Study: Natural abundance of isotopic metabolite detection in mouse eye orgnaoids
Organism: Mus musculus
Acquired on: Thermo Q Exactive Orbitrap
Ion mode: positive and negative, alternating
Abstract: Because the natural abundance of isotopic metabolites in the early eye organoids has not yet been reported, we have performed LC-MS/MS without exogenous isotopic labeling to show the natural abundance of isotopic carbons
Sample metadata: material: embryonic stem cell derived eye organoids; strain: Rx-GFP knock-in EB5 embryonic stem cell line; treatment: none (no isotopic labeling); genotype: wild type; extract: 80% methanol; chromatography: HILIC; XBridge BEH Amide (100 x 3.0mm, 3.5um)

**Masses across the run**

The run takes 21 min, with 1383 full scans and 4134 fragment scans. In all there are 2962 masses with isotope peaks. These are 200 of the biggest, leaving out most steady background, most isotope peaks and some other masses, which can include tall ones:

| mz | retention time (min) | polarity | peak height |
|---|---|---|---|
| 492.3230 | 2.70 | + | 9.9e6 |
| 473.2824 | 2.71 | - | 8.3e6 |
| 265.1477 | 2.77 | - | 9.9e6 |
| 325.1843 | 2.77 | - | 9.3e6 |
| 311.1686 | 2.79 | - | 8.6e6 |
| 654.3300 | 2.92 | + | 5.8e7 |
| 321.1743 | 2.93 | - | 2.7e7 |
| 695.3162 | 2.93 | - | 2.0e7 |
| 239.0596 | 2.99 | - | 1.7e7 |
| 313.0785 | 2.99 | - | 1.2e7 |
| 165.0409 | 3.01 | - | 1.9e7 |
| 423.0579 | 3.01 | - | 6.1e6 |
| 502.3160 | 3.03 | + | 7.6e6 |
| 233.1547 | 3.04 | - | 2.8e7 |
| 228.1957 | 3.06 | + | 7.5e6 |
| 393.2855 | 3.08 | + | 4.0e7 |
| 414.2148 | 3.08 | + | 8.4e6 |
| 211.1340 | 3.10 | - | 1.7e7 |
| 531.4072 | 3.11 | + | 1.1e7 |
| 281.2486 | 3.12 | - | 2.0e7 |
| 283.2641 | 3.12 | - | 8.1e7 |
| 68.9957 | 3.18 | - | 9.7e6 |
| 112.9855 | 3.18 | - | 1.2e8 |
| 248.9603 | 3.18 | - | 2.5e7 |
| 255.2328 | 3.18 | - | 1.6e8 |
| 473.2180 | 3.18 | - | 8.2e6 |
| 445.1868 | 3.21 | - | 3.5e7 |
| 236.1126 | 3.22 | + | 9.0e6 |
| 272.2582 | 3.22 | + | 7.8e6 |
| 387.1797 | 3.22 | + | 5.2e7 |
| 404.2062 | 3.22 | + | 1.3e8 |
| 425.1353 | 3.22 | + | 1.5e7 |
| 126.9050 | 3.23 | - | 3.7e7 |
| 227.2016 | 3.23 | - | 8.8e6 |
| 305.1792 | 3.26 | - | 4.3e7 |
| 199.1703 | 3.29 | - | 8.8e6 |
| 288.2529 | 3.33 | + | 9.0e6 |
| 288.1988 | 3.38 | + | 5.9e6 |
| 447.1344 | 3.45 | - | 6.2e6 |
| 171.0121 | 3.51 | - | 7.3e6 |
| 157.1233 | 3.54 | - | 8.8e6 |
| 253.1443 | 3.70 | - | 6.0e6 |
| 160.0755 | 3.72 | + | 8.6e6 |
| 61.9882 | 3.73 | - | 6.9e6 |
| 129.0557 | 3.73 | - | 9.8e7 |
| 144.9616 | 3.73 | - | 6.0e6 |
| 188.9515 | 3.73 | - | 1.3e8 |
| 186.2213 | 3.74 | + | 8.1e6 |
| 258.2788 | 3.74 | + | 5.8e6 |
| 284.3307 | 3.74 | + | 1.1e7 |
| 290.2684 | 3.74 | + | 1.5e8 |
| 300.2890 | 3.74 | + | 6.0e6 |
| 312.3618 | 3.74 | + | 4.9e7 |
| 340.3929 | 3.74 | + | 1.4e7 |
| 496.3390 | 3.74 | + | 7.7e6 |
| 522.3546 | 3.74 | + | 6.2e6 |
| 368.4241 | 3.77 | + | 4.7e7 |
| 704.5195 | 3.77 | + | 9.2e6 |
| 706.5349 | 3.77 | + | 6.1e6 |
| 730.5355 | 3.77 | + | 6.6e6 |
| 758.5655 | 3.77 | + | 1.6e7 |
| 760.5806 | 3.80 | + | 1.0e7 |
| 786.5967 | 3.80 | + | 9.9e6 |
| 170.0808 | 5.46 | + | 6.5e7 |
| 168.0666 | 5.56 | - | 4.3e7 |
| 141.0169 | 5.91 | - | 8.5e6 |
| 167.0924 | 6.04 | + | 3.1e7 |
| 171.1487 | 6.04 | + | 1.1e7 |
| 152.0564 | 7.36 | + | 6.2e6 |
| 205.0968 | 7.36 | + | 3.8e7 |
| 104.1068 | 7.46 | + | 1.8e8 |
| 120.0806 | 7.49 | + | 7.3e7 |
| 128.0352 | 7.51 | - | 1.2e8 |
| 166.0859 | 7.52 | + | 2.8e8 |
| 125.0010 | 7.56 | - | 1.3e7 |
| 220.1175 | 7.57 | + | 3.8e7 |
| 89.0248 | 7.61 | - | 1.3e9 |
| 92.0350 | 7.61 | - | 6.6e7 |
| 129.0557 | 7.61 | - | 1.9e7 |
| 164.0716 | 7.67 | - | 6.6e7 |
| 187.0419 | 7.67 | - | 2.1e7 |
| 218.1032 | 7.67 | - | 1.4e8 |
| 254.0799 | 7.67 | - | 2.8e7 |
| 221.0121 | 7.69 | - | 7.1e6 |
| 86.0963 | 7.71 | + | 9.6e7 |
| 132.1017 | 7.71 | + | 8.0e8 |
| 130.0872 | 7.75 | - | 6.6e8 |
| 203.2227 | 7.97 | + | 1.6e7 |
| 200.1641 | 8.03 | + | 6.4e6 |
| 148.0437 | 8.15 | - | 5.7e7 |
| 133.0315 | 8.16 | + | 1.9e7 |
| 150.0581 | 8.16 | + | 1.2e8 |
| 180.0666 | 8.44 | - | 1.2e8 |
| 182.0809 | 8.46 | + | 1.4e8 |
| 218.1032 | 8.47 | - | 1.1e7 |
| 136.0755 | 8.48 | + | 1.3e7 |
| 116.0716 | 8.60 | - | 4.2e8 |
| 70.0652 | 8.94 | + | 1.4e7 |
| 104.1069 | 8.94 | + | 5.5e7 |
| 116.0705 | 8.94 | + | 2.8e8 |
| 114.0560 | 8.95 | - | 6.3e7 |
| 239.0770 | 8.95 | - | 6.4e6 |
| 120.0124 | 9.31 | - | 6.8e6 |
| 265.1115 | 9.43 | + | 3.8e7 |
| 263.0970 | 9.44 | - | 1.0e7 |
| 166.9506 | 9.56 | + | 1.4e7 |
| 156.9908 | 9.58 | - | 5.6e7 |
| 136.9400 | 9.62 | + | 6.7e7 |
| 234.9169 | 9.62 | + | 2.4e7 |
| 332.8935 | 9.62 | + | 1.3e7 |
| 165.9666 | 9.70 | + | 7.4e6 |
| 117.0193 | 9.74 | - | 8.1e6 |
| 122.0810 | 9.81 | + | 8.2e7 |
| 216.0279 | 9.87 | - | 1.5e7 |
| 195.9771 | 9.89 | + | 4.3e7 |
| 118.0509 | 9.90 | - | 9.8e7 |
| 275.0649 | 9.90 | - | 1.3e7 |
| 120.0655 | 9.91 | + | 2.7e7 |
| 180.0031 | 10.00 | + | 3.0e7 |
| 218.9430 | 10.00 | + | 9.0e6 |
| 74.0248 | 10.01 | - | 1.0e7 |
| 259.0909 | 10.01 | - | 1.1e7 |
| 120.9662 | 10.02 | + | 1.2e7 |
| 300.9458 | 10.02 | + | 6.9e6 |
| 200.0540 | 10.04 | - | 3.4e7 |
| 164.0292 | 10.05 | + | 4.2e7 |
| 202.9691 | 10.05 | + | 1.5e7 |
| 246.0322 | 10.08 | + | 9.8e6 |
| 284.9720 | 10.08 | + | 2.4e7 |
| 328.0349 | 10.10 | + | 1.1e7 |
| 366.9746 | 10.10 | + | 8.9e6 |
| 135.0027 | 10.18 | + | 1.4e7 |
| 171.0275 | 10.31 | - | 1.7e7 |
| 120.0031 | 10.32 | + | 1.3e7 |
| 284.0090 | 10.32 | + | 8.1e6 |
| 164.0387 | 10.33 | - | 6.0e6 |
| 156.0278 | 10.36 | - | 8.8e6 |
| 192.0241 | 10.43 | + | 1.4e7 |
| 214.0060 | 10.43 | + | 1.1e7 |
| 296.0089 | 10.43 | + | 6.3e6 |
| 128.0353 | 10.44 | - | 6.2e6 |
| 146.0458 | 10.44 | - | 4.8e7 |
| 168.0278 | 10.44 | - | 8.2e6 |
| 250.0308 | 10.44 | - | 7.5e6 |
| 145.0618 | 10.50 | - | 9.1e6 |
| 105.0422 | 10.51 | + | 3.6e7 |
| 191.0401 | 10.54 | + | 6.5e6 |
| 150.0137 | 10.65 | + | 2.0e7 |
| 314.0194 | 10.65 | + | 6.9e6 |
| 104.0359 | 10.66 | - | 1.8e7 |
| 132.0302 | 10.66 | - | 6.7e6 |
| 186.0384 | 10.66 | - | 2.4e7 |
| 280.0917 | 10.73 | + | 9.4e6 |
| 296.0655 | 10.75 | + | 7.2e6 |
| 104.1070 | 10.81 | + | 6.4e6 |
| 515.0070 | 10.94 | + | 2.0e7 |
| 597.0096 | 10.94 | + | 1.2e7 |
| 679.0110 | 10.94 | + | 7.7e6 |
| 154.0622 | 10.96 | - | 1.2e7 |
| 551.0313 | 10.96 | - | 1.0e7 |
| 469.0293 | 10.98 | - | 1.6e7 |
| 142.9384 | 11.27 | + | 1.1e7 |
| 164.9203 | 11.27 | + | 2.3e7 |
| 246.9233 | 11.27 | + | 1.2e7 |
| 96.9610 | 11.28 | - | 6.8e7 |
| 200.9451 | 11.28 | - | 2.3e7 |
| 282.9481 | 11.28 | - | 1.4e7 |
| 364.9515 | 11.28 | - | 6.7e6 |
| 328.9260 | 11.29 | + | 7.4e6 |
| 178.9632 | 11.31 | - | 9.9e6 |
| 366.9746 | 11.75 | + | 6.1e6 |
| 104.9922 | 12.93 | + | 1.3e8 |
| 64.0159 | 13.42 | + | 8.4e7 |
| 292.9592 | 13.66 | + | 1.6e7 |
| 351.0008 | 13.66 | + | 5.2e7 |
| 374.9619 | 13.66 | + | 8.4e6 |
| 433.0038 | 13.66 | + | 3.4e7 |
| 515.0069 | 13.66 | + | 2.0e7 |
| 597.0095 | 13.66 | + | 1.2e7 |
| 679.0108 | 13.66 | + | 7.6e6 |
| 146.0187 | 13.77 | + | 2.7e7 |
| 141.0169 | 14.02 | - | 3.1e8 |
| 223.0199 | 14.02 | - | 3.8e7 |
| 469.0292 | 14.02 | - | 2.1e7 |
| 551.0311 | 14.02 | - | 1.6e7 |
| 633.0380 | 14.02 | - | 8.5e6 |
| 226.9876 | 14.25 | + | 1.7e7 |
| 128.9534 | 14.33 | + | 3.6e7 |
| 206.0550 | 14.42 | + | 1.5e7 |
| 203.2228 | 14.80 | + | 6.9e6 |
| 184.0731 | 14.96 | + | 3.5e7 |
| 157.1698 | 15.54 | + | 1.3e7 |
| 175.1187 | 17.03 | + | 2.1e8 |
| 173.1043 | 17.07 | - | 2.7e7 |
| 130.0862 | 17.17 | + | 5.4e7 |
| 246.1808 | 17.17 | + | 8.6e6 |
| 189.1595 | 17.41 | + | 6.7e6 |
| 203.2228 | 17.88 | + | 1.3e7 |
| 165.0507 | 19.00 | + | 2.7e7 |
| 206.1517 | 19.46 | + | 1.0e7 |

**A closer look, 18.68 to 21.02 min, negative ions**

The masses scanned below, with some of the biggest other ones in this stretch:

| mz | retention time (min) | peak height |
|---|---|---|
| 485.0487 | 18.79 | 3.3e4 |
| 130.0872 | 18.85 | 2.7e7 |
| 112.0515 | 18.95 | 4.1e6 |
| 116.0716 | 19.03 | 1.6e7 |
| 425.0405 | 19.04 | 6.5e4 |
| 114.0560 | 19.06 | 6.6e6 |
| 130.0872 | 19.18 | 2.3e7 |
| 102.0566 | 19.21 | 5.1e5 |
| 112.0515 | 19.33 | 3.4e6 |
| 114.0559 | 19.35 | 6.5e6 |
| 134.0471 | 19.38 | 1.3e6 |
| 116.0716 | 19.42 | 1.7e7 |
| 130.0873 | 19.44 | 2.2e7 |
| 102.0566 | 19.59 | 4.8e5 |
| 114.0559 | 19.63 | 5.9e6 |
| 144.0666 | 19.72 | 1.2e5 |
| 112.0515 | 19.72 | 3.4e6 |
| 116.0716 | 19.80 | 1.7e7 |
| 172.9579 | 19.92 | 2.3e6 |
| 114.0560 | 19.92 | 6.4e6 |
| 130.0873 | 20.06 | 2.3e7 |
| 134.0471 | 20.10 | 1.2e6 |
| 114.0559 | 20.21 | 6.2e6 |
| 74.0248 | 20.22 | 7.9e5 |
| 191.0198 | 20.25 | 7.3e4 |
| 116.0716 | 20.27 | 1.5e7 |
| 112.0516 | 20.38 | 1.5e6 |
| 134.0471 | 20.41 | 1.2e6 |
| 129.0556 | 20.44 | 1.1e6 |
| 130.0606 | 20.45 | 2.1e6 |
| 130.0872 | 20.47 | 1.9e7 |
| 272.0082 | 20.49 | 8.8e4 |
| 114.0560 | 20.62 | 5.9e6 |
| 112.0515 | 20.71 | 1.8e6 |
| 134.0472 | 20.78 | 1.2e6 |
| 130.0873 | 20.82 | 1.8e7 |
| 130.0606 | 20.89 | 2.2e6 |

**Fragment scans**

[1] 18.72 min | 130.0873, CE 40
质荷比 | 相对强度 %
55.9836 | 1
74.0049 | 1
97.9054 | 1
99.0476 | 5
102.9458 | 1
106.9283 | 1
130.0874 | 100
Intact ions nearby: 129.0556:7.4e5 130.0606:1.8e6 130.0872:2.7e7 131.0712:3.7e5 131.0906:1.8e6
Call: Composition C6H12NO2-; not identified further.

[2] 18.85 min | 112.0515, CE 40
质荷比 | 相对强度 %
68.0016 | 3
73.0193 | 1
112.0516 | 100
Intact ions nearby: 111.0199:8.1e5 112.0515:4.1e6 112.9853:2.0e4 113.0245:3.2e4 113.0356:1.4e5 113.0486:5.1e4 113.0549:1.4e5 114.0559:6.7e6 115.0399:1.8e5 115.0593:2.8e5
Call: C4H6N3O-; most likely C4H7N3O as [M-H]-. No structure assigned. A better scan would help confirm this.
Peak assignments:
m/z 68.0016 C2N2O-•
m/z 112.0516 precursor

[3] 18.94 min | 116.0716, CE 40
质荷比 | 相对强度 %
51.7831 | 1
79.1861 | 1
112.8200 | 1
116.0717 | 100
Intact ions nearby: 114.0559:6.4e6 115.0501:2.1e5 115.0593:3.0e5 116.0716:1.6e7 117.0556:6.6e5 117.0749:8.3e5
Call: Composition C5H10NO2-; not identified further. A better scan would help confirm this.

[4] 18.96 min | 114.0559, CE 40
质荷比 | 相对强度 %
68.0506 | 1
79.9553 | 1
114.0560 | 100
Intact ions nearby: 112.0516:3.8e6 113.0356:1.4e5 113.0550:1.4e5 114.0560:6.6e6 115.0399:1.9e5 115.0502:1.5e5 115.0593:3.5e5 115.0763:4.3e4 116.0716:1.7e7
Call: Composition C5H8NO2-; not identified further. A better scan would help confirm this.
Peak assignments:
m/z 68.0506 C4H6N- (loss of CH2O2)
m/z 114.0560 precursor

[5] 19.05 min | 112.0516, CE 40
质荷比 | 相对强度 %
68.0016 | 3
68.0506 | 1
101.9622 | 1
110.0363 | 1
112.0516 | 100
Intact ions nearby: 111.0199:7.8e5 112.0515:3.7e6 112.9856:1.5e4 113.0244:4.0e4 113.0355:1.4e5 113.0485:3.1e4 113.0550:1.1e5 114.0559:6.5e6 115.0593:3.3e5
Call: Tentatively Creatinine, CN1CC(=O)NC1=N or a related isomer (C4H7N3O, [M-H]-).
Chance of each structure for C4H7N3O [M-H]-:
Creatinine, CN1CC(=O)NC1=N 0.26
3-cyano-1,1-dimethylurea, CN(C)C(=O)NC#N 0.08
none of these 0.66
Peak assignments:
m/z 68.0016 C2N2O-•
m/z 112.0516 precursor

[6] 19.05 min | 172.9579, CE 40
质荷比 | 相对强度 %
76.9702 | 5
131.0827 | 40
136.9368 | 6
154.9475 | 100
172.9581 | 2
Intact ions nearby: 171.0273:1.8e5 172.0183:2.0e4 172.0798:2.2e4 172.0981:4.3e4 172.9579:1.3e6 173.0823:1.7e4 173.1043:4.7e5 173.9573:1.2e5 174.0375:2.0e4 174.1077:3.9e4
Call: Reads as inorganic or metal-containing ion. A better scan would help confirm this.

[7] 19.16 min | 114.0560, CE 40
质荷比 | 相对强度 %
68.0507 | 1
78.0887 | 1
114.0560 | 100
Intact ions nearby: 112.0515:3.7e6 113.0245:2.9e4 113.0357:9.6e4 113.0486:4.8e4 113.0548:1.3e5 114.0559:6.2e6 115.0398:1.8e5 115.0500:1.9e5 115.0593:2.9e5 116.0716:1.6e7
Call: Composition C5H8NO2-; not identified further. A better scan would help confirm this.
Peak assignments:
m/z 68.0507 C4H6N- (loss of CH2O2)
m/z 114.0560 precursor

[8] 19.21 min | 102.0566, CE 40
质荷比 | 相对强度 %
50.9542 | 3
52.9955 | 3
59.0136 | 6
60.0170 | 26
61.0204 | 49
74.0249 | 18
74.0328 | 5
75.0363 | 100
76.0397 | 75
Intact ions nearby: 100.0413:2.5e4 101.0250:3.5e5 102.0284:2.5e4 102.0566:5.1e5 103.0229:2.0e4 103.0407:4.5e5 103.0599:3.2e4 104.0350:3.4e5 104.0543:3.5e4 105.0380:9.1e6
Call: Mass differences fit C2H4 to 74.0249. Fragments with one fitting formula: 74.0249 C2H4NO2-, 59.0136 C2H3O2-. Commonly read as 74.0249 (glycinate), though other structures fit. No formula scored well. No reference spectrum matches.

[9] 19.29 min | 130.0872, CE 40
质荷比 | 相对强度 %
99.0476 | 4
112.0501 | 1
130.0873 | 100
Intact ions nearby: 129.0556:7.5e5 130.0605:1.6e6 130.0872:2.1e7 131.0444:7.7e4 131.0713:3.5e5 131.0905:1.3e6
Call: Ion formula probably C6H12NO2-.

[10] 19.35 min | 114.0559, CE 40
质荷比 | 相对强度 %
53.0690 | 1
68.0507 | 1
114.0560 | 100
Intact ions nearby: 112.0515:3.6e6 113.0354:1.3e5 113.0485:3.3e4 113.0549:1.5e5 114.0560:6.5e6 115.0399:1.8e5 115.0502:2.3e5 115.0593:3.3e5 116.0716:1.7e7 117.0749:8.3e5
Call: Composition C5H8NO2-; not identified further. A better scan would help confirm this.
Peak assignments:
m/z 68.0507 C4H6N- (loss of CH2O2)
m/z 114.0560 precursor

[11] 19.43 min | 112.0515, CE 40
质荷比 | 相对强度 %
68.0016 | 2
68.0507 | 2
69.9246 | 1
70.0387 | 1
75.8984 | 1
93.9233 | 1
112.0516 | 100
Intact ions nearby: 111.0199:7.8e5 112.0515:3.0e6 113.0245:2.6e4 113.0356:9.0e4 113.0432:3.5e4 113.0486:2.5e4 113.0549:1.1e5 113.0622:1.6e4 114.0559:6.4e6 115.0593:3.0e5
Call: C4H6N3O-; most likely C4H7N3O as [M-H]-. No structure assigned.

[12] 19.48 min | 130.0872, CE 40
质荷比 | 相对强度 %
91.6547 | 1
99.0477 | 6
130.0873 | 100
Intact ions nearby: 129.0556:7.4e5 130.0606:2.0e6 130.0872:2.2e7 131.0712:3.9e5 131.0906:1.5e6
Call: Composition C6H12NO2-; not identified further. A better scan would help confirm this.

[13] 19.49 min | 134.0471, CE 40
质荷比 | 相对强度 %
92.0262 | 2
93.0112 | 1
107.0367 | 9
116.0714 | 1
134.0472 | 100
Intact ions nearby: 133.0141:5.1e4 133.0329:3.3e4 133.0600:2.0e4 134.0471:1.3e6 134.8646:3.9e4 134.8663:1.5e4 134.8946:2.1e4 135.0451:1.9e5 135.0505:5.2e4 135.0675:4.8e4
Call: Composition C5H4N5-; not identified further.
Peak assignments:
m/z 92.0262 C4H2N3- (loss of CH2N2)
m/z 107.0367 C4H3N4- (loss of HCN)
m/z 134.0472 precursor

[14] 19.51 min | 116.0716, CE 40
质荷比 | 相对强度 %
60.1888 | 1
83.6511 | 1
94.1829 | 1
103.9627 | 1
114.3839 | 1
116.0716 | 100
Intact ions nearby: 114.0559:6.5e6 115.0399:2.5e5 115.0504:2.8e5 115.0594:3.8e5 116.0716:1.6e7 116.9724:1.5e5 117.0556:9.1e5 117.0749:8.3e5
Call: Composition C5H10NO2-; not identified further. A better scan would help confirm this.

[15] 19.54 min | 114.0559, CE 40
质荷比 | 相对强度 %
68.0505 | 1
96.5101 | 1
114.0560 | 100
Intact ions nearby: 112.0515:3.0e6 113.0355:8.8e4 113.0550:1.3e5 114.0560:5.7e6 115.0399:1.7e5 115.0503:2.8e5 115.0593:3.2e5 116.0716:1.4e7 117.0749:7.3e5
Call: Composition C5H8NO2-; not identified further. A better scan would help confirm this.

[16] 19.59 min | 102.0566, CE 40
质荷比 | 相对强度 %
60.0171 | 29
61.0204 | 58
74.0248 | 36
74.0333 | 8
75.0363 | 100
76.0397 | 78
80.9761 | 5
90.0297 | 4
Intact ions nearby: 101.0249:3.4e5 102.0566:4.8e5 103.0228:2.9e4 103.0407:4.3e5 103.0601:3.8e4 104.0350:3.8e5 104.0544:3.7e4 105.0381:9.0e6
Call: Mass differences fit C2H4 to 74.0248. Fragments with one fitting formula: 74.0248 C2H4NO2-. Commonly read as 74.0248 (glycinate), though other structures fit. No formula scored well. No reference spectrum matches.

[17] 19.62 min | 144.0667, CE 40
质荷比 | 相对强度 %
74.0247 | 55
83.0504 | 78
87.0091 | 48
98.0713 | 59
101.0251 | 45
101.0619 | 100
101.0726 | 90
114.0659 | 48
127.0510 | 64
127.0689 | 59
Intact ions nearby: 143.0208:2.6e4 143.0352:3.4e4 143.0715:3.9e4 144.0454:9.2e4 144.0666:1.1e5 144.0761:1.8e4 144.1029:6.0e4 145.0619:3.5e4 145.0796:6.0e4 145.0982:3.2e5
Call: Composition C6H10NO3-; not identified further. Much of the strong signal is not assigned to this ion. The spectrum may be mixed.

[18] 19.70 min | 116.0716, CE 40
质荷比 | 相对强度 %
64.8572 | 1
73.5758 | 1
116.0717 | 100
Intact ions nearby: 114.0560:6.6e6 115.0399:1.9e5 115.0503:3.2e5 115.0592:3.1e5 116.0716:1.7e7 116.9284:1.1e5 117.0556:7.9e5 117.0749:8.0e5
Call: Composition C5H10NO2-; not identified further. A better scan would help confirm this.

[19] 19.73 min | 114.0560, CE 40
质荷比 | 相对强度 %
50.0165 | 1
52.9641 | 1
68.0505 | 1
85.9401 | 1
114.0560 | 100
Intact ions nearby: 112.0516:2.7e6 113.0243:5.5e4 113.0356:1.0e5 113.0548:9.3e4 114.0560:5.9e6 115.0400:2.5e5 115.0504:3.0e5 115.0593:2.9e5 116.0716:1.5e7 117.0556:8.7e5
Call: Composition C5H8NO2-; not identified further.
Peak assignments:
m/z 50.0165 C4H2-•
m/z 68.0505 C4H6N- (loss of CH2O2)
m/z 114.0560 precursor

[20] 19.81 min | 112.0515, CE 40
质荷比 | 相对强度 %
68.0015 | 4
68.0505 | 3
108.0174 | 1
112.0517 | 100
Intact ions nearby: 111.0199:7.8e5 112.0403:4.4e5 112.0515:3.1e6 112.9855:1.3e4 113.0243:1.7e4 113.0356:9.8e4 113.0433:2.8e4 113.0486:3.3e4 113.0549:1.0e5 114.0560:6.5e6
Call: C4H6N3O-; most likely C4H7N3O as [M-H]-. No structure assigned.
Peak assignments:
m/z 68.0015 C2N2O-•
m/z 112.0517 precursor

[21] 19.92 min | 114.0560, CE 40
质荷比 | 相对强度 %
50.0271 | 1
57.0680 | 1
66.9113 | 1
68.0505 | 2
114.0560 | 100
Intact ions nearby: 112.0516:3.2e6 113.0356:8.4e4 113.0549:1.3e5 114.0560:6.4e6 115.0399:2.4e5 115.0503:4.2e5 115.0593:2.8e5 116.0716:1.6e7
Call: Composition C5H8NO2-; not identified further.

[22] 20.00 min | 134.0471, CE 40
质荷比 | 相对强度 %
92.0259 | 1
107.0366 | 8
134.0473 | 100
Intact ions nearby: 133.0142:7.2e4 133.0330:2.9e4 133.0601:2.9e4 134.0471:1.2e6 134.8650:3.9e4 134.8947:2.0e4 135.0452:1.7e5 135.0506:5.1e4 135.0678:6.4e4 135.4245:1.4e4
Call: Composition C5H4N5-; not identified further.
Peak assignments:
m/z 92.0259 C4H2N3- (loss of CH2N2)
m/z 107.0366 C4H3N4- (loss of HCN)
m/z 134.0473 precursor

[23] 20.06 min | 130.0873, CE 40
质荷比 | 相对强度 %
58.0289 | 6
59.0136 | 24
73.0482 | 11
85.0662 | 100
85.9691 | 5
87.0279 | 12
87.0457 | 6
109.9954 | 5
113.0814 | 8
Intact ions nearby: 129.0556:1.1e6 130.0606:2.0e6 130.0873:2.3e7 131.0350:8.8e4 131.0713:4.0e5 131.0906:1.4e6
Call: Composition C6H12NO2-; not identified further.
Peak assignments:
m/z 58.0289 C2H4NO- (loss of C4H8O)
m/z 59.0136 C2H3O2- (loss of C4H9N)
m/z 85.0662 C5H9O- (loss of CH3NO)
m/z 87.0457 C4H7O2- (loss of C2H5N)

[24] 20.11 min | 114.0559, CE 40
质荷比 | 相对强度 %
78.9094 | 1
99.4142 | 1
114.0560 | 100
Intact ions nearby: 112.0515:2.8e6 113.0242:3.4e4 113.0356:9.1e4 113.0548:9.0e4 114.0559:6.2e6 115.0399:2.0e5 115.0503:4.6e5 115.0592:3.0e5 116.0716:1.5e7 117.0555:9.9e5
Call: Composition C5H8NO2-; not identified further. A better scan would help confirm this.

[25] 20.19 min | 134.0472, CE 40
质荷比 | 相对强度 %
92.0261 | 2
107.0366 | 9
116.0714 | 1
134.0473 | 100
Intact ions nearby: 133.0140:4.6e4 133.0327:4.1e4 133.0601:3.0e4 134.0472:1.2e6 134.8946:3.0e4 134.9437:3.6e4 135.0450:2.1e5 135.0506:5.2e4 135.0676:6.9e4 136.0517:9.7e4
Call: Composition C5H4N5-; not identified further.
Peak assignments:
m/z 92.0261 C4H2N3- (loss of CH2N2)
m/z 107.0366 C4H3N4- (loss of HCN)
m/z 134.0473 precursor

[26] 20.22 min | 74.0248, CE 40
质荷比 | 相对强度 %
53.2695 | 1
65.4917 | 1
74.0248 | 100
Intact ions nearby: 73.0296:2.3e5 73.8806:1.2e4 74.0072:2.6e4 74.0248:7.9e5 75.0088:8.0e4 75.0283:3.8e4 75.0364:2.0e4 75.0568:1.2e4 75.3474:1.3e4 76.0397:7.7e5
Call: Composition C2H4NO2-; not identified further. A better scan would help confirm this.

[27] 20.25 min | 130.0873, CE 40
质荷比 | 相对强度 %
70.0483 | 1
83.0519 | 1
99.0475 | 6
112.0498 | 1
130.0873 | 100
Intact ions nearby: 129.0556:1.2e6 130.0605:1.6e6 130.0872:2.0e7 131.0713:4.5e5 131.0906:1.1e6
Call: Composition C6H12NO2-; not identified further.

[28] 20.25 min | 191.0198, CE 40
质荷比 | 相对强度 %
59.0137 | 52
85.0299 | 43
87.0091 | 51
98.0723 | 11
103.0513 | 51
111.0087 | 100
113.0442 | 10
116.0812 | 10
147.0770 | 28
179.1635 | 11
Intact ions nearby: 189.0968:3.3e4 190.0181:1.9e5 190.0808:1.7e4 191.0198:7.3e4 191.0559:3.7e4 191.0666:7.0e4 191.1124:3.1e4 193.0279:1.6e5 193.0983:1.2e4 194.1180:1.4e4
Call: Tentatively Citric acid, O=C(O)CC(O)(CC(=O)O)C(=O)O or a related isomer (C6H8O7, [M-H]-). The spectrum may be mixed.
Chance of each structure for C6H8O7 [M-H]-:
Citric acid, O=C(O)CC(O)(CC(=O)O)C(=O)O 0.33
Glucaro-1,4-lactone, O=C1OC(C(O)C(=O)O)C(O)C1O 0.07
2-(dioxiran-3-ylmethyl)-2-hydroxybutanedioic acid, O=C(O)CC(O)(CC1OO1)C(=O)O 0.07
none of these 0.53
Peak assignments:
m/z 59.0137 C2H3O2-
m/z 85.0299 C4H5O2-
m/z 87.0091 C3H3O3-
m/z 111.0087 C5H3O3- (loss of CH4O4)

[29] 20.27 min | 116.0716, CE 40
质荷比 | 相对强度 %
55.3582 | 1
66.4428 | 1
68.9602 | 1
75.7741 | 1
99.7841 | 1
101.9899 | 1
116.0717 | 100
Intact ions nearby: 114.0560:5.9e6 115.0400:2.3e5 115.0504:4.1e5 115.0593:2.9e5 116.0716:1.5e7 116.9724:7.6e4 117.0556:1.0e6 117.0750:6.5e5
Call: Ion formula probably C5H10NO2-. A better scan would help confirm this.

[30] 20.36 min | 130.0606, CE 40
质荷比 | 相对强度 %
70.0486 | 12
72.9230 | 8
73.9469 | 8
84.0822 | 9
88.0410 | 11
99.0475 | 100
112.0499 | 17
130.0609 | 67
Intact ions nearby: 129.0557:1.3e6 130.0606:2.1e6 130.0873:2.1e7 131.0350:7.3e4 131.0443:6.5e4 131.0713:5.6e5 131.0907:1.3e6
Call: No formula scored well. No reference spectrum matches. The spectrum may be mixed.

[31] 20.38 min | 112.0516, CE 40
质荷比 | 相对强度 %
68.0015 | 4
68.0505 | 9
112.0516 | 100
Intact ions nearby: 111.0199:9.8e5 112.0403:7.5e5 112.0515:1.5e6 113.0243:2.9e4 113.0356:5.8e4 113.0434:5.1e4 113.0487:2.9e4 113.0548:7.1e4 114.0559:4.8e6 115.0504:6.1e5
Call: C4H6N3O-; most likely C4H7N3O as [M-H]-. No structure assigned.

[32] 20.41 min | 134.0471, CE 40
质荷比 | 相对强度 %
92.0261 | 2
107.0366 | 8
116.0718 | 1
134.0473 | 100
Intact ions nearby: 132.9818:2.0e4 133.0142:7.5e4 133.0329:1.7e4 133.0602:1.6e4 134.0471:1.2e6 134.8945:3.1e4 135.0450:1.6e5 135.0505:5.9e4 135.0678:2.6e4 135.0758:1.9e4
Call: Composition C5H4N5-; not identified further.
Peak assignments:
m/z 92.0261 C4H2N3- (loss of CH2N2)
m/z 107.0366 C4H3N4- (loss of HCN)
m/z 134.0473 precursor

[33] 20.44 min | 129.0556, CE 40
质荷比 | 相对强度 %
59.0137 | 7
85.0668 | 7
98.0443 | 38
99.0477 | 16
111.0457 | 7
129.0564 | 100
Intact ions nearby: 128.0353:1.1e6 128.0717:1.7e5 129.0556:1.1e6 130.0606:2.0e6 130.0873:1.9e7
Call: Mass differences fit H2O to 111.0457, CO2 to 85.0668. Fragments with one fitting formula: 59.0137 C2H3O2-. No formula scored well. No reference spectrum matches.

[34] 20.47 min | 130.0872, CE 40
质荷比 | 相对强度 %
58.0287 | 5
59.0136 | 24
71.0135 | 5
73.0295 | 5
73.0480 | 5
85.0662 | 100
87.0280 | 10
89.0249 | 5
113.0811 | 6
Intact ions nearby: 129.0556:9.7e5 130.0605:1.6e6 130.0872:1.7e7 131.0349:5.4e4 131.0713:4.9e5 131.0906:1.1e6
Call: Composition C6H12NO2-; not identified further.
Peak assignments:
m/z 59.0136 C2H3O2- (loss of C4H9N)
m/z 71.0135 C3H3O2- (loss of C3H9N)
m/z 73.0295 C3H5O2- (loss of C3H7N)
m/z 85.0662 C5H9O- (loss of CH3NO)

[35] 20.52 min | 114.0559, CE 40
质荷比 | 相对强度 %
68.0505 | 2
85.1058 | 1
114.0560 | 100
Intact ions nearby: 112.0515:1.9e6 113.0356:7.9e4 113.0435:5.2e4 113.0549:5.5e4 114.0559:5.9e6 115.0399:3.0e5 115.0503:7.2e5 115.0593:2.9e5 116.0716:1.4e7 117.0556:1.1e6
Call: Composition C5H8NO2-; not identified further.
Peak assignments:
m/z 68.0505 C4H6N- (loss of CH2O2)
m/z 114.0560 precursor

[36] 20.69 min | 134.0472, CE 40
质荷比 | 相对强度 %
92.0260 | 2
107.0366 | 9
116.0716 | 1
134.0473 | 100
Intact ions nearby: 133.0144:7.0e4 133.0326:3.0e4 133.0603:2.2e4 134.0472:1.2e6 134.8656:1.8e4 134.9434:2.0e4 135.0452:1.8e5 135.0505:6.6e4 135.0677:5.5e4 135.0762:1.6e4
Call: Composition C5H4N5-; not identified further.
Peak assignments:
m/z 92.0260 C4H2N3- (loss of CH2N2)
m/z 107.0366 C4H3N4- (loss of HCN)
m/z 134.0473 precursor

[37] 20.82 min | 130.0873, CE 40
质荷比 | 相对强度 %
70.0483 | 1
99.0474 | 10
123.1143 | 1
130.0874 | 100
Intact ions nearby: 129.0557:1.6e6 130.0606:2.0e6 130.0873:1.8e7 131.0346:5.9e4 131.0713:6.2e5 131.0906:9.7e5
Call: Composition C6H12NO2-; not identified further.

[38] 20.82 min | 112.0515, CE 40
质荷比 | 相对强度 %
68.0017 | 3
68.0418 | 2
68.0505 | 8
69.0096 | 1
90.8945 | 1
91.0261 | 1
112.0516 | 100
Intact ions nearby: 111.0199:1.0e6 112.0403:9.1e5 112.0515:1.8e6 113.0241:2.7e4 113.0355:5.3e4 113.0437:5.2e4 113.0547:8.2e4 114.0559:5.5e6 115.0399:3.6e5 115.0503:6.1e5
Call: C4H6N3O-; most likely C4H7N3O as [M-H]-. No structure assigned.

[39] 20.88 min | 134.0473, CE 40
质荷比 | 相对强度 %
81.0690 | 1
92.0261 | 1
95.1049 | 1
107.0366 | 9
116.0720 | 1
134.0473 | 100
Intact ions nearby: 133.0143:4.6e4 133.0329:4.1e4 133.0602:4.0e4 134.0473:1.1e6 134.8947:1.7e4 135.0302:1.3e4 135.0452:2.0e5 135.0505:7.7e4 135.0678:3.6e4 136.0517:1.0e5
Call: Composition C5H4N5-; not identified further.
Peak assignments:
m/z 92.0261 C4H2N3- (loss of CH2N2)
m/z 107.0366 C4H3N4- (loss of HCN)
m/z 134.0473 precursor

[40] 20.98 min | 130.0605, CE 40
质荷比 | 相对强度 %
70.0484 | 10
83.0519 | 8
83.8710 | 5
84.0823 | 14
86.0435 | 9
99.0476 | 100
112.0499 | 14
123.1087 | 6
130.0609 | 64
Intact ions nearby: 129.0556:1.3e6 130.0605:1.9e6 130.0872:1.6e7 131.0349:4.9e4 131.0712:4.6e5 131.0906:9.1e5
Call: No formula scored well. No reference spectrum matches. The spectrum may be mixed.

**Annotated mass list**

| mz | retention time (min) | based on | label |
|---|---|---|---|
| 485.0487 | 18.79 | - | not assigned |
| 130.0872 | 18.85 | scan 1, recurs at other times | probably C6H12NO2- (perhaps background, or a peak's tail) |
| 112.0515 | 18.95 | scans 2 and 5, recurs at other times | tentatively Creatinine or an isomer, C4H7N3O [M-H]- (perhaps background, or a peak's tail) |
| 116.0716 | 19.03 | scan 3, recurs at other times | probably C5H10NO2- (perhaps background, or a peak's tail) |
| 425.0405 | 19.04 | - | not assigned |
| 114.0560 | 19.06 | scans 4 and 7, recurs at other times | probably C5H8NO2- (perhaps background, or a peak's tail) |
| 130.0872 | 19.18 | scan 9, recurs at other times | tentatively C6H12NO2- (perhaps background, or a peak's tail) |
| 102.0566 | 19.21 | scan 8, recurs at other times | not assigned (perhaps background, or a peak's tail) |
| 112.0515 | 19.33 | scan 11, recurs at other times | probably C4H7N3O [M-H]- (perhaps background, or a peak's tail) |
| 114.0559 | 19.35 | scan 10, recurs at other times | probably C5H8NO2- (perhaps background, or a peak's tail) |
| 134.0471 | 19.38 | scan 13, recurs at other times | C5H4N5- (perhaps background, or a peak's tail) |
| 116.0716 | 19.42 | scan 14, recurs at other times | probably C5H10NO2- (perhaps background, or a peak's tail) |
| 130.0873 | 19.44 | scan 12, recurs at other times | probably C6H12NO2- (perhaps background, or a peak's tail) |
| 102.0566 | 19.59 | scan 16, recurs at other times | not assigned (perhaps background, or a peak's tail) |
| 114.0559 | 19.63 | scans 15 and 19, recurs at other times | probably C5H8NO2- (perhaps background, or a peak's tail) |
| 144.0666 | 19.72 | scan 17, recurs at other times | probably C6H10NO3- (the spectrum may be mixed) (perhaps background, or a peak's tail) |
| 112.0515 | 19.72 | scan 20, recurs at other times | probably C4H7N3O [M-H]- (perhaps background, or a peak's tail) |
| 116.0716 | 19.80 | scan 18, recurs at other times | probably C5H10NO2- (perhaps background, or a peak's tail) |
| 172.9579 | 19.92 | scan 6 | probably an inorganic or metal-containing ion |
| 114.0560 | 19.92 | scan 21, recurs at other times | probably C5H8NO2- (perhaps background, or a peak's tail) |
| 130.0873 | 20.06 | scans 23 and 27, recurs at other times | C6H12NO2- (perhaps background, or a peak's tail) |
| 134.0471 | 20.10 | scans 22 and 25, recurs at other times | C5H4N5- (perhaps background, or a peak's tail) |
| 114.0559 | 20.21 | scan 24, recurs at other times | probably C5H8NO2- (perhaps background, or a peak's tail) |
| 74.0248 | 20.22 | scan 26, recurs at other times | probably C2H4NO2- (perhaps background, or a peak's tail) |
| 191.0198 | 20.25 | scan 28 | tentatively Citric acid or an isomer, C6H8O7 [M-H]- (the spectrum may be mixed) |
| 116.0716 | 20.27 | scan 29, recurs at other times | tentatively C5H10NO2- (perhaps background, or a peak's tail) |
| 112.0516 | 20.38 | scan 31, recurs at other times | probably C4H7N3O [M-H]- (perhaps background, or a peak's tail) |
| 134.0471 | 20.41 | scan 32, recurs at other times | C5H4N5- (perhaps background, or a peak's tail) |
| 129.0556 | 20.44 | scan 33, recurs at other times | not assigned (perhaps background, or a peak's tail) |
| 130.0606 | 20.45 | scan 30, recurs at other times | not assigned (perhaps background, or a peak's tail) |
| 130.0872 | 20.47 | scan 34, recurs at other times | C6H12NO2- (perhaps background, or a peak's tail) |
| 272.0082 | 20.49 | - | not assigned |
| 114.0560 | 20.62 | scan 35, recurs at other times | C5H8NO2- (perhaps background, or a peak's tail) |
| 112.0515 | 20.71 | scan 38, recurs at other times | probably C4H7N3O [M-H]- (perhaps background, or a peak's tail) |
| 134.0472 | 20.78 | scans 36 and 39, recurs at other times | C5H4N5- (perhaps background, or a peak's tail) |
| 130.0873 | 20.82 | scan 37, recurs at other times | probably C6H12NO2- (perhaps background, or a peak's tail) |
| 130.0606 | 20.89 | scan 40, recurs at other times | not assigned (perhaps background, or a peak's tail) |